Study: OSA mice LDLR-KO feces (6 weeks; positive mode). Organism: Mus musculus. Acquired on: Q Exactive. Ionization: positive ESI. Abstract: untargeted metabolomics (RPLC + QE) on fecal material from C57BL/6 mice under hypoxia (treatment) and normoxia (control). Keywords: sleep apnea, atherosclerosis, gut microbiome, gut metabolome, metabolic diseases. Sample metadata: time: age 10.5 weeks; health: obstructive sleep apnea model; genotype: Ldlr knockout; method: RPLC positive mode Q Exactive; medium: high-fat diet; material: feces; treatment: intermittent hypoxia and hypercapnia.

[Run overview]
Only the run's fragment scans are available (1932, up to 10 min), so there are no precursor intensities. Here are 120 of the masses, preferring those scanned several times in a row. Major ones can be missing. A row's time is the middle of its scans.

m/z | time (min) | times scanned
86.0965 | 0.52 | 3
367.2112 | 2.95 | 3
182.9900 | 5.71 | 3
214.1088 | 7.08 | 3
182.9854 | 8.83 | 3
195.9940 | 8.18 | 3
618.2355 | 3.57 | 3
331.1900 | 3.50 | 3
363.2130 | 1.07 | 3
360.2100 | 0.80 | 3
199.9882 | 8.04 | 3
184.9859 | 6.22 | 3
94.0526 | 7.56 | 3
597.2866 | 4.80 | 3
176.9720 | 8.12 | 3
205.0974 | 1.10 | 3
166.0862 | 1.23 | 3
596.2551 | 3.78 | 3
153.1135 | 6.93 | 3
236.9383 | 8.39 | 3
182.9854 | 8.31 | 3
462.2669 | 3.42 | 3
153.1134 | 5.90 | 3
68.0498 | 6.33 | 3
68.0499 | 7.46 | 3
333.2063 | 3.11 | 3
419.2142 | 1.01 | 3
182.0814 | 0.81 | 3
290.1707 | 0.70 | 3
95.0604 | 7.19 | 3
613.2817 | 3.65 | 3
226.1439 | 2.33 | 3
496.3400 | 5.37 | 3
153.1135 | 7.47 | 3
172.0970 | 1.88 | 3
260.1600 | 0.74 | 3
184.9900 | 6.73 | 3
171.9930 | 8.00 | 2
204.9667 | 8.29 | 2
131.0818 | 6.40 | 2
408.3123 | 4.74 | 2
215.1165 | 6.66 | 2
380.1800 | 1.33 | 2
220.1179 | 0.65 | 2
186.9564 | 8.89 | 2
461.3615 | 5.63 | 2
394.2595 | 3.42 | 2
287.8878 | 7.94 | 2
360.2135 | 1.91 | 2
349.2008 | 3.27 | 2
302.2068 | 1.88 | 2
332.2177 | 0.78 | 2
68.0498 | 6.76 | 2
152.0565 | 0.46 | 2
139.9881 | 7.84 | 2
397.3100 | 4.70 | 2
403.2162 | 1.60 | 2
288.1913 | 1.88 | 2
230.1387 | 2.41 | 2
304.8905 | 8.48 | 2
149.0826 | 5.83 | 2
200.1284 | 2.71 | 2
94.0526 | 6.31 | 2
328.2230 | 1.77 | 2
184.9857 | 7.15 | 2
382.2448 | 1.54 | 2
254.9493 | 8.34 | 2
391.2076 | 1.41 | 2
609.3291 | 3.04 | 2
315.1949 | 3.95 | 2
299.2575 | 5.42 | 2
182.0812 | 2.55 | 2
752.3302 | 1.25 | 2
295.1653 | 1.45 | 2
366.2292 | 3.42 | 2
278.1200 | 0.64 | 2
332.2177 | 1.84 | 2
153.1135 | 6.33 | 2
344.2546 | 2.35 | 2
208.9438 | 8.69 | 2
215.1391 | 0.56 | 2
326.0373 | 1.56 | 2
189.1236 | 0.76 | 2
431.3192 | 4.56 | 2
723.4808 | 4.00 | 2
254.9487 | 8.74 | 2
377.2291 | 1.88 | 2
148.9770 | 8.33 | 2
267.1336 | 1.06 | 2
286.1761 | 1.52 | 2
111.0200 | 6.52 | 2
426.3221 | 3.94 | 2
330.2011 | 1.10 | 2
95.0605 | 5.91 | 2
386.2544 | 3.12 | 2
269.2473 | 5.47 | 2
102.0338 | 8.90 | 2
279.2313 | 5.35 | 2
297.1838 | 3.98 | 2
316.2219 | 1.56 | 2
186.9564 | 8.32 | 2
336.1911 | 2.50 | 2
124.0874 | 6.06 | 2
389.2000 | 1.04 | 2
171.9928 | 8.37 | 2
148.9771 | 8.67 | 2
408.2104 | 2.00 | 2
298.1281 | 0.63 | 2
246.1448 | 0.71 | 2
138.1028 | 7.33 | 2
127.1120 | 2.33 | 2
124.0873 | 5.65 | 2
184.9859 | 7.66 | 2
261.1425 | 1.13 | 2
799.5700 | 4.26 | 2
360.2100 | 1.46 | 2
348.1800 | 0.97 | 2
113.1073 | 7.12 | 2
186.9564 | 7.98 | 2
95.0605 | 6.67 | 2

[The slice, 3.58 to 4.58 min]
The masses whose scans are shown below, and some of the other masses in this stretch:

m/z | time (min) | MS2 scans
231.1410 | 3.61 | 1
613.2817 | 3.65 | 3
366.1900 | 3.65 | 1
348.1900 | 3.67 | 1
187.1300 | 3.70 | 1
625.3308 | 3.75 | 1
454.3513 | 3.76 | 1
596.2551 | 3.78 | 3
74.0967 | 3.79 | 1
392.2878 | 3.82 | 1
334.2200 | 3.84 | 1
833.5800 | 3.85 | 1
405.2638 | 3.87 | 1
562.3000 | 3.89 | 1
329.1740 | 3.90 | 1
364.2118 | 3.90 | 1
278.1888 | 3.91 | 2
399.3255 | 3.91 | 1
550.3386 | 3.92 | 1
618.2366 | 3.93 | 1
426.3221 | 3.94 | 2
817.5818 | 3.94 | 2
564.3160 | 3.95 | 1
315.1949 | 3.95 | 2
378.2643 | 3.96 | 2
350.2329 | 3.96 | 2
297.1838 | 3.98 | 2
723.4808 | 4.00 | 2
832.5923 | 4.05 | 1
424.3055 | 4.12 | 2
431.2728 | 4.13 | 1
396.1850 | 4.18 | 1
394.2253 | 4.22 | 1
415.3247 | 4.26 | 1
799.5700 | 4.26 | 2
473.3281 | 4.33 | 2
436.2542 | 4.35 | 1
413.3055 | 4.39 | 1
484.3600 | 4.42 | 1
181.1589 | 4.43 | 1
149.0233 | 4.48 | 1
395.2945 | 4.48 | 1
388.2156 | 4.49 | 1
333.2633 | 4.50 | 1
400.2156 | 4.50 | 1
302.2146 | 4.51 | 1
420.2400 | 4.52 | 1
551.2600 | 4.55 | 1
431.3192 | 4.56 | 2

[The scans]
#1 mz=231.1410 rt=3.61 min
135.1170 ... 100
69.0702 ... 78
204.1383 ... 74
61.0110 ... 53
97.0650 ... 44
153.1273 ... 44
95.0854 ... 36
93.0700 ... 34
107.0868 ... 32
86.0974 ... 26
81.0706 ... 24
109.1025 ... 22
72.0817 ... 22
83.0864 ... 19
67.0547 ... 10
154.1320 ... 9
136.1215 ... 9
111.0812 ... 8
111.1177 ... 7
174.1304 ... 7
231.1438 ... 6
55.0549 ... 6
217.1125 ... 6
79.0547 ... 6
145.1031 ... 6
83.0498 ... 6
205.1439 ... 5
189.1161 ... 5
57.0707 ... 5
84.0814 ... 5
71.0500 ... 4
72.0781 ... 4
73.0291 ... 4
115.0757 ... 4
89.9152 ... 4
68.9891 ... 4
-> Small ions: 111.1177 C8H15+, 111.0812 C7H11O+, 97.0650 C6H9O+, 95.0854 C7H11+, 83.0864 C6H11+, 83.0498 C5H7O+, 81.0706 C6H9+, 69.0702 C5H9+, 67.0547 C5H7+, 57.0707 C4H9+, 55.0549 C4H7+.

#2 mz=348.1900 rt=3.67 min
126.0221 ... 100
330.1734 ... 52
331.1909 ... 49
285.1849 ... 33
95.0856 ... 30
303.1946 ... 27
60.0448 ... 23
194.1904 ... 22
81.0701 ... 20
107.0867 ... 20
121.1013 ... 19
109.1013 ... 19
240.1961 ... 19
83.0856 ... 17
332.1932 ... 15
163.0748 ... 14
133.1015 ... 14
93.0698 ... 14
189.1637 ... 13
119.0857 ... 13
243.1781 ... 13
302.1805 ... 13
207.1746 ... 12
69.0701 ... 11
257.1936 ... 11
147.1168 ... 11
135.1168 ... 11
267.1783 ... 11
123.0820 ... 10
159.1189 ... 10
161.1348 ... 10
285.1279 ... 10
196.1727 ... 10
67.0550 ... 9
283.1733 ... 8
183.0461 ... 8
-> Small ions: 147.1168 C11H15+, 135.1168 C10H15+, 133.1015 C10H13+, 121.1013 C9H13+, 119.0857 C9H11+, 109.1013 C8H13+, 95.0856 C7H11+, 93.0698 C7H9+, 83.0856 C6H11+, 81.0701 C6H9+, 69.0701 C5H9+, 67.0550 C5H7+, 60.0448 C2H6NO+.

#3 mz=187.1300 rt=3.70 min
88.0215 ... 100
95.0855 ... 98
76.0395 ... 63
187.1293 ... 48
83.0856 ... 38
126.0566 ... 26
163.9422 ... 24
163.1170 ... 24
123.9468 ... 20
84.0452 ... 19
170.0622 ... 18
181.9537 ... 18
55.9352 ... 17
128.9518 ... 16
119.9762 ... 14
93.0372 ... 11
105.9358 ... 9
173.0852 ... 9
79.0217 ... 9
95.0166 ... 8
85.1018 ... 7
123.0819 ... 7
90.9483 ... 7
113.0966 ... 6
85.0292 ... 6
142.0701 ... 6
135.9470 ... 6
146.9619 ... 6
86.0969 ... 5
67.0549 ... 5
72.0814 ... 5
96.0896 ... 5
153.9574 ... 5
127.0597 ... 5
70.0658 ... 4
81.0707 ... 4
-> Unknown.

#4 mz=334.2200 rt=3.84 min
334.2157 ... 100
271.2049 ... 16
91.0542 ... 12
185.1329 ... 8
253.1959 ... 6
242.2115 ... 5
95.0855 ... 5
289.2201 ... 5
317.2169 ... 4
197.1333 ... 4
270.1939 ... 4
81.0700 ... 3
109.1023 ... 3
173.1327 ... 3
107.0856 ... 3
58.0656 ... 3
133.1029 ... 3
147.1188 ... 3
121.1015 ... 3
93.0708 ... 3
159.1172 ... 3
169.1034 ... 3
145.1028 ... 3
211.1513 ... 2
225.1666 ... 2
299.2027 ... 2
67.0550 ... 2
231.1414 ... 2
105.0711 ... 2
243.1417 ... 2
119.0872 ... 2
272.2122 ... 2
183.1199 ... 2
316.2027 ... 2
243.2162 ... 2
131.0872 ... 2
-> Small ions: 173.1327 C13H17+, 159.1172 C12H15+, 121.1015 C9H13+, 107.0856 C8H11+, 95.0855 C7H11+, 93.0708 C7H9+, 91.0542 C7H7+, 81.0700 C6H9+, 67.0550 C5H7+, 58.0656 C3H8N+. Often a marker: 91.0542 (benzyl or tropylium); isomers are possible. Candidate ion formulas, none certain: C20H32NOS+, score 0.22.

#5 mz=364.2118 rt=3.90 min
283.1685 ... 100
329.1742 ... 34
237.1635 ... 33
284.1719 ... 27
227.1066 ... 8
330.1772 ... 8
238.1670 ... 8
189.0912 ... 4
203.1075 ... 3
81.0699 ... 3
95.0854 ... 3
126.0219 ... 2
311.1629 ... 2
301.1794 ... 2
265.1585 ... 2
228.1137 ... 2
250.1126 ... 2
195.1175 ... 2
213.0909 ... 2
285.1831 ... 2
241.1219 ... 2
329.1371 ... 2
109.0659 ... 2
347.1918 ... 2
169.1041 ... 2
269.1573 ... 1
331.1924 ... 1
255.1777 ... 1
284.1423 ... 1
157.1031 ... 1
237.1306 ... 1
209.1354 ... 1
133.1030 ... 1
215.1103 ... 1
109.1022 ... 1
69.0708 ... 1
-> Likely formula C20H26O5 ([M+NH4]+, ion C20H30NO5+). Estimated probability 0.98. Class: Prenol lipids.
Peak assignments:
  237.1635 C18H21+
  283.1685 C19H23O2+
  329.1742 C20H25O4+ (H2O + NH3 lost)
Chance of each structure for C20H26O5 [M+NH4]+:
  CC(C(=O)O)c1ccc2c(c1)C(O)CC1C(C)(C(=O)O)CCCC21C (in silico), p=8%
  CC(CO)c1ccc2c(c1)C(=O)CC1C(C)(C(=O)O)CCC(O)C21C, p=5%
  something else, p=87%

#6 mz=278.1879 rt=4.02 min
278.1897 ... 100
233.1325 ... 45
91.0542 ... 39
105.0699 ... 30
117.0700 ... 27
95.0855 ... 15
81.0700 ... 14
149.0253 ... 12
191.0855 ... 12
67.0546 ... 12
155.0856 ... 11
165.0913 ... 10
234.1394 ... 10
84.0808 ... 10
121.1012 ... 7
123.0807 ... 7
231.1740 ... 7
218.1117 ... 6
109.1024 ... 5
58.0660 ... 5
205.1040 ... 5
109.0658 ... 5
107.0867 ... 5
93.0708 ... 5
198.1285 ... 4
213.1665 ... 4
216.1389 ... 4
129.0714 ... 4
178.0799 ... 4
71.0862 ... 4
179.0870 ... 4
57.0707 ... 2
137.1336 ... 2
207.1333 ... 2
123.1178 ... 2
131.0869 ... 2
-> Small ions: 155.0856 C12H11+, 123.0807 C8H11O+, 121.1012 C9H13+, 117.0700 C9H9+, 109.0658 C7H9O+, 105.0699 C8H9+, 95.0855 C7H11+, 93.0708 C7H9+, 91.0542 C7H7+, 84.0808 C5H10N+, 81.0700 C6H9+, 71.0862 C5H11+, 67.0546 C5H7+, 58.0660 C3H8N+. Often a marker: 91.0542 (benzyl or tropylium), 84.0808 (lysine or pipecolate immonium); isomers are possible.

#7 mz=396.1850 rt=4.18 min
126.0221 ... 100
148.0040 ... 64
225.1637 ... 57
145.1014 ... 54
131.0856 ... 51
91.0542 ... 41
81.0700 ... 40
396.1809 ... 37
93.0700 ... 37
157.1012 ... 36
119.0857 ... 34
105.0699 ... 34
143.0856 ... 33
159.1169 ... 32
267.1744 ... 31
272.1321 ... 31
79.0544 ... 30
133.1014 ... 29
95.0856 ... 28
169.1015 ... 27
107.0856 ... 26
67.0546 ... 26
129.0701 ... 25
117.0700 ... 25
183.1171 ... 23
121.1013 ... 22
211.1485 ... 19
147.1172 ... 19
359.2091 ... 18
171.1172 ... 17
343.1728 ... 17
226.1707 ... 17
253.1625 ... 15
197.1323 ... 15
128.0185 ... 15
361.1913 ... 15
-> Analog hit: Taurocholic acid | CC(CCC(=O)NCCS(=O)(=O)O)C1CCC2C3C(O)CC4CC(O)CCC4(C)C3CC(O)C12C | [M+H-2H2O]+ | delta -84.0939 | -C6H12. Ion formula C20H30NO5S+. Treat the relationship as a lead only.
Peak assignments:
  67.0546 C5H7+
  79.0544 C6H7+
  81.0700 C6H9+
  91.0542 C7H7+
  93.0700 C7H9+
  95.0856 C7H11+
  105.0699 C8H9+
  107.0856 C8H11+
  117.0700 C9H9+
  119.0857 C9H11+
  121.1013 C9H13+
  126.0221 C2H8NO3S+
  129.0701 C10H9+
  131.0856 C10H11+
  133.1014 C10H13+
  143.0856 C11H11+
  145.1014 C11H13+
  147.1172 C11H15+
  157.1012 C12H13+
  159.1169 C12H15+
  169.1015 C13H13+
  171.1172 C13H15+
  183.1171 C14H15+
  197.1323 C15H17+
  211.1485 C16H19+
  225.1637 C17H21+
  253.1625 C15H25OS+
  396.1809 precursor

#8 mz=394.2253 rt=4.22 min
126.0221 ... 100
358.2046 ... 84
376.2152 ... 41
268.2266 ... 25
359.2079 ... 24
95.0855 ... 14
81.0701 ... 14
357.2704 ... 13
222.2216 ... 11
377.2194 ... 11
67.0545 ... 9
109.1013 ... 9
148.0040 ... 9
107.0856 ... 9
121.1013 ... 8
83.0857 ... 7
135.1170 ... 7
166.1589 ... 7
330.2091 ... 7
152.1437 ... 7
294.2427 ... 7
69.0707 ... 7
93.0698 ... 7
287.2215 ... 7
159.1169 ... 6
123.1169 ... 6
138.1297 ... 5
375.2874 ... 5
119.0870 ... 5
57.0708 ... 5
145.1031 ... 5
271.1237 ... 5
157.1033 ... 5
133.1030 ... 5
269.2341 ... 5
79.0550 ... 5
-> Likely formula C18H35NO6S ([M+H]+, ion C18H36NO6S+). Estimated probability 0.99. Class: Fatty Acyls.
Peak assignments:
  57.0708 C4H9+
  67.0545 C5H7+
  69.0707 C5H9+
  79.0550 C6H7+
  81.0701 C6H9+
  83.0857 C6H11+
  93.0698 C7H9+
  95.0855 C7H11+
  107.0856 C8H11+
  109.1013 C8H13+
  121.1013 C9H13+
  123.1169 C9H15+
  126.0221 C2H8NO3S+
  135.1170 C10H15+
  152.1437 C10H18N+
  159.1169 C12H15+
  166.1589 C11H20N+
  222.2216 C15H28N+
  268.2266 C16H30NO2+
  287.2215 C16H31O4+
  294.2427 C18H32NO2+
  330.2091 C17H32NO3S+ (CH2O2 + H2O lost)
  358.2046 C18H32NO4S+ (2 H2O lost)
  376.2152 C18H34NO5S+ (H2O lost)
Chance of each structure for C18H35NO6S [M+H]+:
  O=C(O)CCCCCCCCCCCCCCC(=O)NCCS(=O)(=O)O (in silico), p=19%
  something else, p=81%

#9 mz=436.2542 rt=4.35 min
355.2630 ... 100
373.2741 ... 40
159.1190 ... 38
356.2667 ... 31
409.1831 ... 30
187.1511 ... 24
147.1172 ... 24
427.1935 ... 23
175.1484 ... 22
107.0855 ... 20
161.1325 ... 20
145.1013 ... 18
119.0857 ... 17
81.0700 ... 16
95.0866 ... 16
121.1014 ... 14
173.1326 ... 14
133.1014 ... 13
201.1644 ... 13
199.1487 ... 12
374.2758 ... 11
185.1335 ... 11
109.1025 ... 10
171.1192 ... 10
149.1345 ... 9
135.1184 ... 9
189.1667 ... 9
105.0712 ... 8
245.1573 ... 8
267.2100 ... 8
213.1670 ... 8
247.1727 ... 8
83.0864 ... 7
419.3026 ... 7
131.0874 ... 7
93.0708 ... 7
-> Small ions: 173.1326 C13H17+, 161.1325 C12H17+, 147.1172 C11H15+, 145.1013 C11H13+, 133.1014 C10H13+, 121.1014 C9H13+, 119.0857 C9H11+, 107.0855 C8H11+, 93.0708 C7H9+, 83.0864 C6H11+, 81.0700 C6H9+.

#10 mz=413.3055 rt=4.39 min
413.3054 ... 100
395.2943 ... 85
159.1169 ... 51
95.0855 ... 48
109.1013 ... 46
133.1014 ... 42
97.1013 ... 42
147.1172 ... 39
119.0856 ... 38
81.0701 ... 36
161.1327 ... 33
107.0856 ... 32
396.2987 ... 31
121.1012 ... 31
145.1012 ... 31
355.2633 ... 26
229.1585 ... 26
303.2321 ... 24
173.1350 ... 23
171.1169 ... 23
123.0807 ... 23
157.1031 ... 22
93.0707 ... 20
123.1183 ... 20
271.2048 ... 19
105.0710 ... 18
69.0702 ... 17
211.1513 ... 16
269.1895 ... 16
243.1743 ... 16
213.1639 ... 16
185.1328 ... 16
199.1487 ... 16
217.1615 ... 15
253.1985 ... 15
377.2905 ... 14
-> Level 3: related to the [M+H]+ ion of Elemonic acid, CC(C)=CCCC(C(=O)O)C1CCC2(C)C3=C(CCC12C)C1(C)CCC(=O)C(C)(C)C1CC3, with -C3H6 (-42.0470 Da). That gives C27H40O3 ([M+H]+). The scaffold is a hypothesis.
Peak assignments:
  69.0702 C5H9+
  81.0701 C6H9+
  93.0707 C7H9+
  95.0855 C7H11+
  107.0856 C8H11+
  109.1013 C8H13+
  119.0856 C9H11+
  121.1012 C9H13+
  133.1014 C10H13+
  145.1012 C11H13+
  147.1172 C11H15+
  159.1169 C12H15+
  161.1327 C12H17+
  171.1169 C13H15+
  185.1328 C14H17+
  199.1487 C15H19+
  213.1639 C16H21+
  229.1585 C16H21O+
  269.1895 C19H25O+
  271.2048 C19H27O+
  395.2943 C27H39O2+ (H2O lost)
  413.3054 precursor

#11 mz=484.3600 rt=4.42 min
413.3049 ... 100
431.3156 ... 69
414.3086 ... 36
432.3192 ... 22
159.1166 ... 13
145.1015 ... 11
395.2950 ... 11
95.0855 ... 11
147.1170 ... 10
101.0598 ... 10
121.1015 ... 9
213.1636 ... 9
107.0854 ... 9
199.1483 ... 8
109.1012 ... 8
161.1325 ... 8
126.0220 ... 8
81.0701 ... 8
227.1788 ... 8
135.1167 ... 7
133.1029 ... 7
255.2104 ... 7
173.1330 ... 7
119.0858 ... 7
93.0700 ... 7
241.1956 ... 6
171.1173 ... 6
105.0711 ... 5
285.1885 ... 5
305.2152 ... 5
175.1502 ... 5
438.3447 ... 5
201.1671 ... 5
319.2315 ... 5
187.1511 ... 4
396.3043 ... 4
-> Likely formula C27H46O6 ([M+NH4]+, ion C27H50NO6+). Estimated probability 0.96. Class: Steroids and steroid derivatives.
Peak assignments:
  81.0701 C6H9+
  93.0700 C7H9+
  95.0855 C7H11+
  101.0598 C5H9O2+
  107.0854 C8H11+
  109.1012 C8H13+
  119.0858 C9H11+
  121.1015 C9H13+
  135.1167 C10H15+
  145.1015 C11H13+
  147.1170 C11H15+
  159.1166 C12H15+
  161.1325 C12H17+
  171.1173 C13H15+
  173.1330 C13H17+
  199.1483 C15H19+
  213.1636 C16H21+
  227.1788 C17H23+
  241.1956 C18H25+
  255.2104 C19H27+
  395.2950 C27H39O2+
  413.3049 C27H41O3+
  431.3156 C27H43O4+ (2 H2O + NH3 lost)
Chance of each structure for C27H46O6 [M+NH4]+:
  CC(CCC(O)C(C)C(=O)O)C1CCC2C3C(O)CC4CC(O)CCC4(C)C3CC(O)C12C, p=13%
  CC(CCCC(C)(O)C(=O)O)C1CCC2C3C(O)CC4CC(O)CCC4(C)C3CC(O)C12C, p=11%
  CC(CCC(O)C(C)C(=O)O)C1C(O)CC2C3C(O)CC4CC(O)CCC4(C)C3CCC21C, p=3%
  something else, p=73%

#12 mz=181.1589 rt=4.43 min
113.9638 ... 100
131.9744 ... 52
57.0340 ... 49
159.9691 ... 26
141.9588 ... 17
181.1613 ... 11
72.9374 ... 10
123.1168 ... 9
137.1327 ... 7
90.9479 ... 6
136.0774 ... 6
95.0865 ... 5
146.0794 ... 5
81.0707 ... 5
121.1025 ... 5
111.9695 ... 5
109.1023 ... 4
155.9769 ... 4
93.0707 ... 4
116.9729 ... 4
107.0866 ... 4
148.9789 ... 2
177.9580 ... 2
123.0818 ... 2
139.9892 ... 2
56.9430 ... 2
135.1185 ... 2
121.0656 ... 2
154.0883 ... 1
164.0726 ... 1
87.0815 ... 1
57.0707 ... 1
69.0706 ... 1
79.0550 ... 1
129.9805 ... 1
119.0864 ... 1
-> Composition C12H21O+; not identified further. A better scan would help confirm this. Some main peaks are unassigned, so the spectrum may be mixed.

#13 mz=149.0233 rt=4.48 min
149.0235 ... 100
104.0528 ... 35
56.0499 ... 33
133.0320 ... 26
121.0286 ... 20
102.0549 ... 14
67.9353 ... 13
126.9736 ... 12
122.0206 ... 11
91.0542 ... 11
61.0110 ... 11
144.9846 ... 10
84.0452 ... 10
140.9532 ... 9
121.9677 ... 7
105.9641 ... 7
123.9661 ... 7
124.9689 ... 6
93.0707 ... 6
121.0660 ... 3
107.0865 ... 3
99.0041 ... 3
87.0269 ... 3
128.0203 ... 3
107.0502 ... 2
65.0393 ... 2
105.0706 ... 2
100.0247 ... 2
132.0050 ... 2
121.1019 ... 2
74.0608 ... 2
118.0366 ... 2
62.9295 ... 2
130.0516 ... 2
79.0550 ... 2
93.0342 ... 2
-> Tentative composition C8H5O3+. Possibly formed in the source. Some main peaks are unassigned, so the spectrum may be mixed.

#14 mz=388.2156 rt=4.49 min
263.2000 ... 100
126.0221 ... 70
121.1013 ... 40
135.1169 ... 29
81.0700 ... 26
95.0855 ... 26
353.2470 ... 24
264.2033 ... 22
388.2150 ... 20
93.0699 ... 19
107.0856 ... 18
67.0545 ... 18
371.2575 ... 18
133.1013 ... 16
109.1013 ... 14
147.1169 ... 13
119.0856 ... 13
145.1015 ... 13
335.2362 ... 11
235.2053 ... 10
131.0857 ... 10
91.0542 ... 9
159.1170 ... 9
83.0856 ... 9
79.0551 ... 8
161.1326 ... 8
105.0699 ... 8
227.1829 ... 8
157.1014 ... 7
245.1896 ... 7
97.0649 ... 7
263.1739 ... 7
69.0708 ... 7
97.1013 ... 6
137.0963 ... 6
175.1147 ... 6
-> Level 3: related to FA 18:3 amide of taurine, with +O -CH2 (+1.9793 Da). That gives C19H33NO5S ([M+H]+). The link is tentative.
Peak assignments:
  67.0545 C5H7+
  81.0700 C6H9+
  93.0699 C7H9+
  95.0855 C7H11+
  97.0649 C6H9O+
  105.0699 C8H9+
  107.0856 C8H11+
  109.1013 C8H13+
  119.0856 C9H11+
  121.1013 C9H13+
  126.0221 C2H8NO3S+
  131.0857 C10H11+
  133.1013 C10H13+
  135.1169 C10H15+
  137.0963 C9H13O+
  145.1015 C11H13+
  147.1169 C11H15+
  159.1170 C12H15+
  175.1147 C9H19OS+
  245.1896 C17H25O+
  263.2000 C17H27O2+
  388.2150 precursor

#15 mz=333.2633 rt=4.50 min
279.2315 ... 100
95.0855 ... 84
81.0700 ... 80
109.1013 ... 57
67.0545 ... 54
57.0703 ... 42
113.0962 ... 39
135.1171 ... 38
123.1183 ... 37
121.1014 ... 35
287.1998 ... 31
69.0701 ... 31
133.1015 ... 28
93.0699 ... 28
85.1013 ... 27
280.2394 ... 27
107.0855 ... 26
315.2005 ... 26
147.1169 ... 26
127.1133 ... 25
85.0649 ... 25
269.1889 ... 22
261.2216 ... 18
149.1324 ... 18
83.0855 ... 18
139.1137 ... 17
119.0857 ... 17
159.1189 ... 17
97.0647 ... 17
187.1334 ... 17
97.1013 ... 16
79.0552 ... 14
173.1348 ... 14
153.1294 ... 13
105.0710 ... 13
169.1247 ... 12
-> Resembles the [M+H]+ spectrum of FA 18:1;O2 (m/z 315.2530); the precursor differs by +H2O. That gives C18H37O5+. Suggests water added: a hydrated form, or a less dehydrated ion of the same compound. The formula is firmer than the structure.
Peak assignments:
  57.0703 C4H9+
  67.0545 C5H7+
  69.0701 C5H9+
  79.0552 C6H7+
  81.0700 C6H9+
  83.0855 C6H11+
  85.0649 C5H9O+
  85.1013 C6H13+
  93.0699 C7H9+
  95.0855 C7H11+
  97.0647 C6H9O+
  97.1013 C7H13+
  107.0855 C8H11+
  109.1013 C8H13+
  113.0962 C7H13O+
  119.0857 C9H11+
  121.1014 C9H13+
  133.1015 C10H13+
  135.1171 C10H15+
  147.1169 C11H15+
  149.1324 C11H17+
  187.1334 C10H19O3+
  261.2216 C18H29O+
  279.2315 C18H31O2+ (3 H2O lost)

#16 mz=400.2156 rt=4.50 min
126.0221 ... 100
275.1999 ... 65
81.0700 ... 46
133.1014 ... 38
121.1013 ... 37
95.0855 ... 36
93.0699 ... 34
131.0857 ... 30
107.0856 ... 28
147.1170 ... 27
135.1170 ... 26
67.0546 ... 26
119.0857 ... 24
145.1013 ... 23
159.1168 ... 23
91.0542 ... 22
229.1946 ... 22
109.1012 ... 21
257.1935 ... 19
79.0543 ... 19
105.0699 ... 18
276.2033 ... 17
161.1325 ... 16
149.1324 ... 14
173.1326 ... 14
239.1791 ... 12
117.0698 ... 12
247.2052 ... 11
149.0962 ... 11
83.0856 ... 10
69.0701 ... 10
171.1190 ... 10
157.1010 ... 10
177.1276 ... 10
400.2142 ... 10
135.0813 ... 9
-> Formula only (level 4): C20H33NO5S, [M+H]+.
Peak assignments:
  67.0546 C5H7+
  69.0701 C5H9+
  79.0543 C6H7+
  81.0700 C6H9+
  83.0856 C6H11+
  91.0542 C7H7+
  93.0699 C7H9+
  95.0855 C7H11+
  105.0699 C8H9+
  107.0856 C8H11+
  109.1012 C8H13+
  117.0698 C9H9+
  119.0857 C9H11+
  121.1013 C9H13+
  126.0221 C2H8NO3S+
  131.0857 C10H11+
  133.1014 C10H13+
  135.0813 C9H11O+
  135.1170 C10H15+
  145.1013 C11H13+
  147.1170 C11H15+
  149.0962 C10H13O+
  149.1324 C11H17+
  157.1010 C12H13+
  159.1168 C12H15+
  161.1325 C12H17+
  173.1326 C13H17+
  177.1276 C12H17O+
  229.1946 C17H25+
  239.1791 C18H23+
  247.2052 C17H27O+
  257.1935 C15H29OS+
  275.1999 C18H27O2+
  400.2142 precursor

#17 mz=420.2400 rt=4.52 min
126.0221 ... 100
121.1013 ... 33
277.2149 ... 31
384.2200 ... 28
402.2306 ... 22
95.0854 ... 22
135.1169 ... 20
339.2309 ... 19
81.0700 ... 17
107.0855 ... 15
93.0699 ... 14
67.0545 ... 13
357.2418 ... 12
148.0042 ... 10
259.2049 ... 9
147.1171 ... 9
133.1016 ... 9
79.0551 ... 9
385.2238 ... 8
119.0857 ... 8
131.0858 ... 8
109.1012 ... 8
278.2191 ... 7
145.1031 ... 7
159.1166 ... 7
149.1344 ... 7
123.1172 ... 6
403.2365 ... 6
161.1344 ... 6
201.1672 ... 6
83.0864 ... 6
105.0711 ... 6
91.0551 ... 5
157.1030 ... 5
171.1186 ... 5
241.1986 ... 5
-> Likely formula C20H37NO6S ([M+H]+, ion C20H38NO6S+). Estimated probability 0.84.
Peak assignments:
  67.0545 C5H7+
  79.0551 C6H7+
  81.0700 C6H9+
  83.0864 C6H11+
  91.0551 C7H7+
  93.0699 C7H9+
  95.0854 C7H11+
  107.0855 C8H11+
  109.1012 C8H13+
  119.0857 C9H11+
  121.1013 C9H13+
  123.1172 C9H15+
  126.0221 C2H8NO3S+
  131.0858 C10H11+
  133.1016 C10H13+
  135.1169 C10H15+
  147.1171 C11H15+
  159.1166 C12H15+
  201.1672 C12H25S+
  241.1986 C15H29S+
  259.2049 C18H27O+
  277.2149 C18H29O2+
  384.2200 C20H34NO4S+ (2 H2O lost)
  402.2306 C20H36NO5S+ (H2O lost)

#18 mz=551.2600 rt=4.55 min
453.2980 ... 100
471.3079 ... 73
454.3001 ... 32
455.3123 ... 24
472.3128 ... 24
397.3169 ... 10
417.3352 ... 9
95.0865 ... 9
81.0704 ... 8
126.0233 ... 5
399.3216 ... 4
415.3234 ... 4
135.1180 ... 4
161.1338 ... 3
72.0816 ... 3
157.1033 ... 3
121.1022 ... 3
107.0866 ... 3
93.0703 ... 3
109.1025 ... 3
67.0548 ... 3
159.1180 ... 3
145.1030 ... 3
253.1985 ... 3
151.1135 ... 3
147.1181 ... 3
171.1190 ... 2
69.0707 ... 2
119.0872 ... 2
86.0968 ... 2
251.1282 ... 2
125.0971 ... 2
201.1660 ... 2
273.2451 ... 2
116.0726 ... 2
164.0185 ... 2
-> Small ions: 95.0865 C7H11+, 81.0704 C6H9+.

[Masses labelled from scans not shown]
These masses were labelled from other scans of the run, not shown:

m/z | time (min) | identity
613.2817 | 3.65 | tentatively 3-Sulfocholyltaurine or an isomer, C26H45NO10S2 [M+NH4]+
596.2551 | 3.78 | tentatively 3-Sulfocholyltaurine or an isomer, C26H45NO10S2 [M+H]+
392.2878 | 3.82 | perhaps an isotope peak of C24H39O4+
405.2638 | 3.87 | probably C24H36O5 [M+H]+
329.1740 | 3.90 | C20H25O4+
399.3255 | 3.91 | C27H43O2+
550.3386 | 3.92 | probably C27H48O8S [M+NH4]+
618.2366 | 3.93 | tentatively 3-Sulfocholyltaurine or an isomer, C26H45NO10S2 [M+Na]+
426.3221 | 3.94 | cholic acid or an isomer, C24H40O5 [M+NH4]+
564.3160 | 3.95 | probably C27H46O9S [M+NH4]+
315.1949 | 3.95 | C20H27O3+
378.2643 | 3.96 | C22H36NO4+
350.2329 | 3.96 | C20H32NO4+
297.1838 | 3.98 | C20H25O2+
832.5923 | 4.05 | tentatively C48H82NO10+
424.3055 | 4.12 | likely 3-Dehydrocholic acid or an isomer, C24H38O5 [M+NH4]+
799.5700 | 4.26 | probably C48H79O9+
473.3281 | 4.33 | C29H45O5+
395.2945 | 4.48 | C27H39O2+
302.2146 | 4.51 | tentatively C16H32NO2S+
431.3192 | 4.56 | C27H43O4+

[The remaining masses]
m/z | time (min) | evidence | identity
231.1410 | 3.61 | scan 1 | no label
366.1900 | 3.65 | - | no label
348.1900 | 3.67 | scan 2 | no label
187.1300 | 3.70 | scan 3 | no label
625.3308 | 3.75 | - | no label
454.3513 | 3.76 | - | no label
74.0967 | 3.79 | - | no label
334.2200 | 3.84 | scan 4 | no label
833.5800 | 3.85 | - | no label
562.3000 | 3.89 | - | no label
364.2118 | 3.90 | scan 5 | probably C20H26O5 [M+NH4]+
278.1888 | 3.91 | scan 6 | no label
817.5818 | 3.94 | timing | probably [2M+H]+ of the molecule that gives 426.3221 (cholic acid or an isomer)
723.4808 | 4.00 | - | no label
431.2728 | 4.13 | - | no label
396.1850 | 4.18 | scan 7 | C20H30NO5S+
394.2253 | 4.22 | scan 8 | probably C18H35NO6S [M+H]+
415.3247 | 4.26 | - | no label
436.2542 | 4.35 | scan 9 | no label
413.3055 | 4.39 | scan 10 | probably C27H40O3 [M+H]+
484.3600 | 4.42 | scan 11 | probably C27H46O6 [M+NH4]+
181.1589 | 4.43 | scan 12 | probably C12H21O+ (the spectrum may be mixed)
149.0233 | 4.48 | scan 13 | tentatively C8H5O3+ (the spectrum may be mixed)
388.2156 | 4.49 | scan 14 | probably C19H33NO5S [M+H]+
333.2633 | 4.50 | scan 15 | C18H37O5+
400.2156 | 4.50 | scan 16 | probably C20H33NO5S [M+H]+
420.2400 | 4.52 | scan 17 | probably C20H37NO6S [M+H]+
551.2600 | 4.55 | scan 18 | no label

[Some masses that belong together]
- At 3.94 min, 2 masses probably come from one molecule, cholic acid or an isomer (C24H40O5): 426.3221 [M+NH4]+ and 817.5818 [2M+H]+.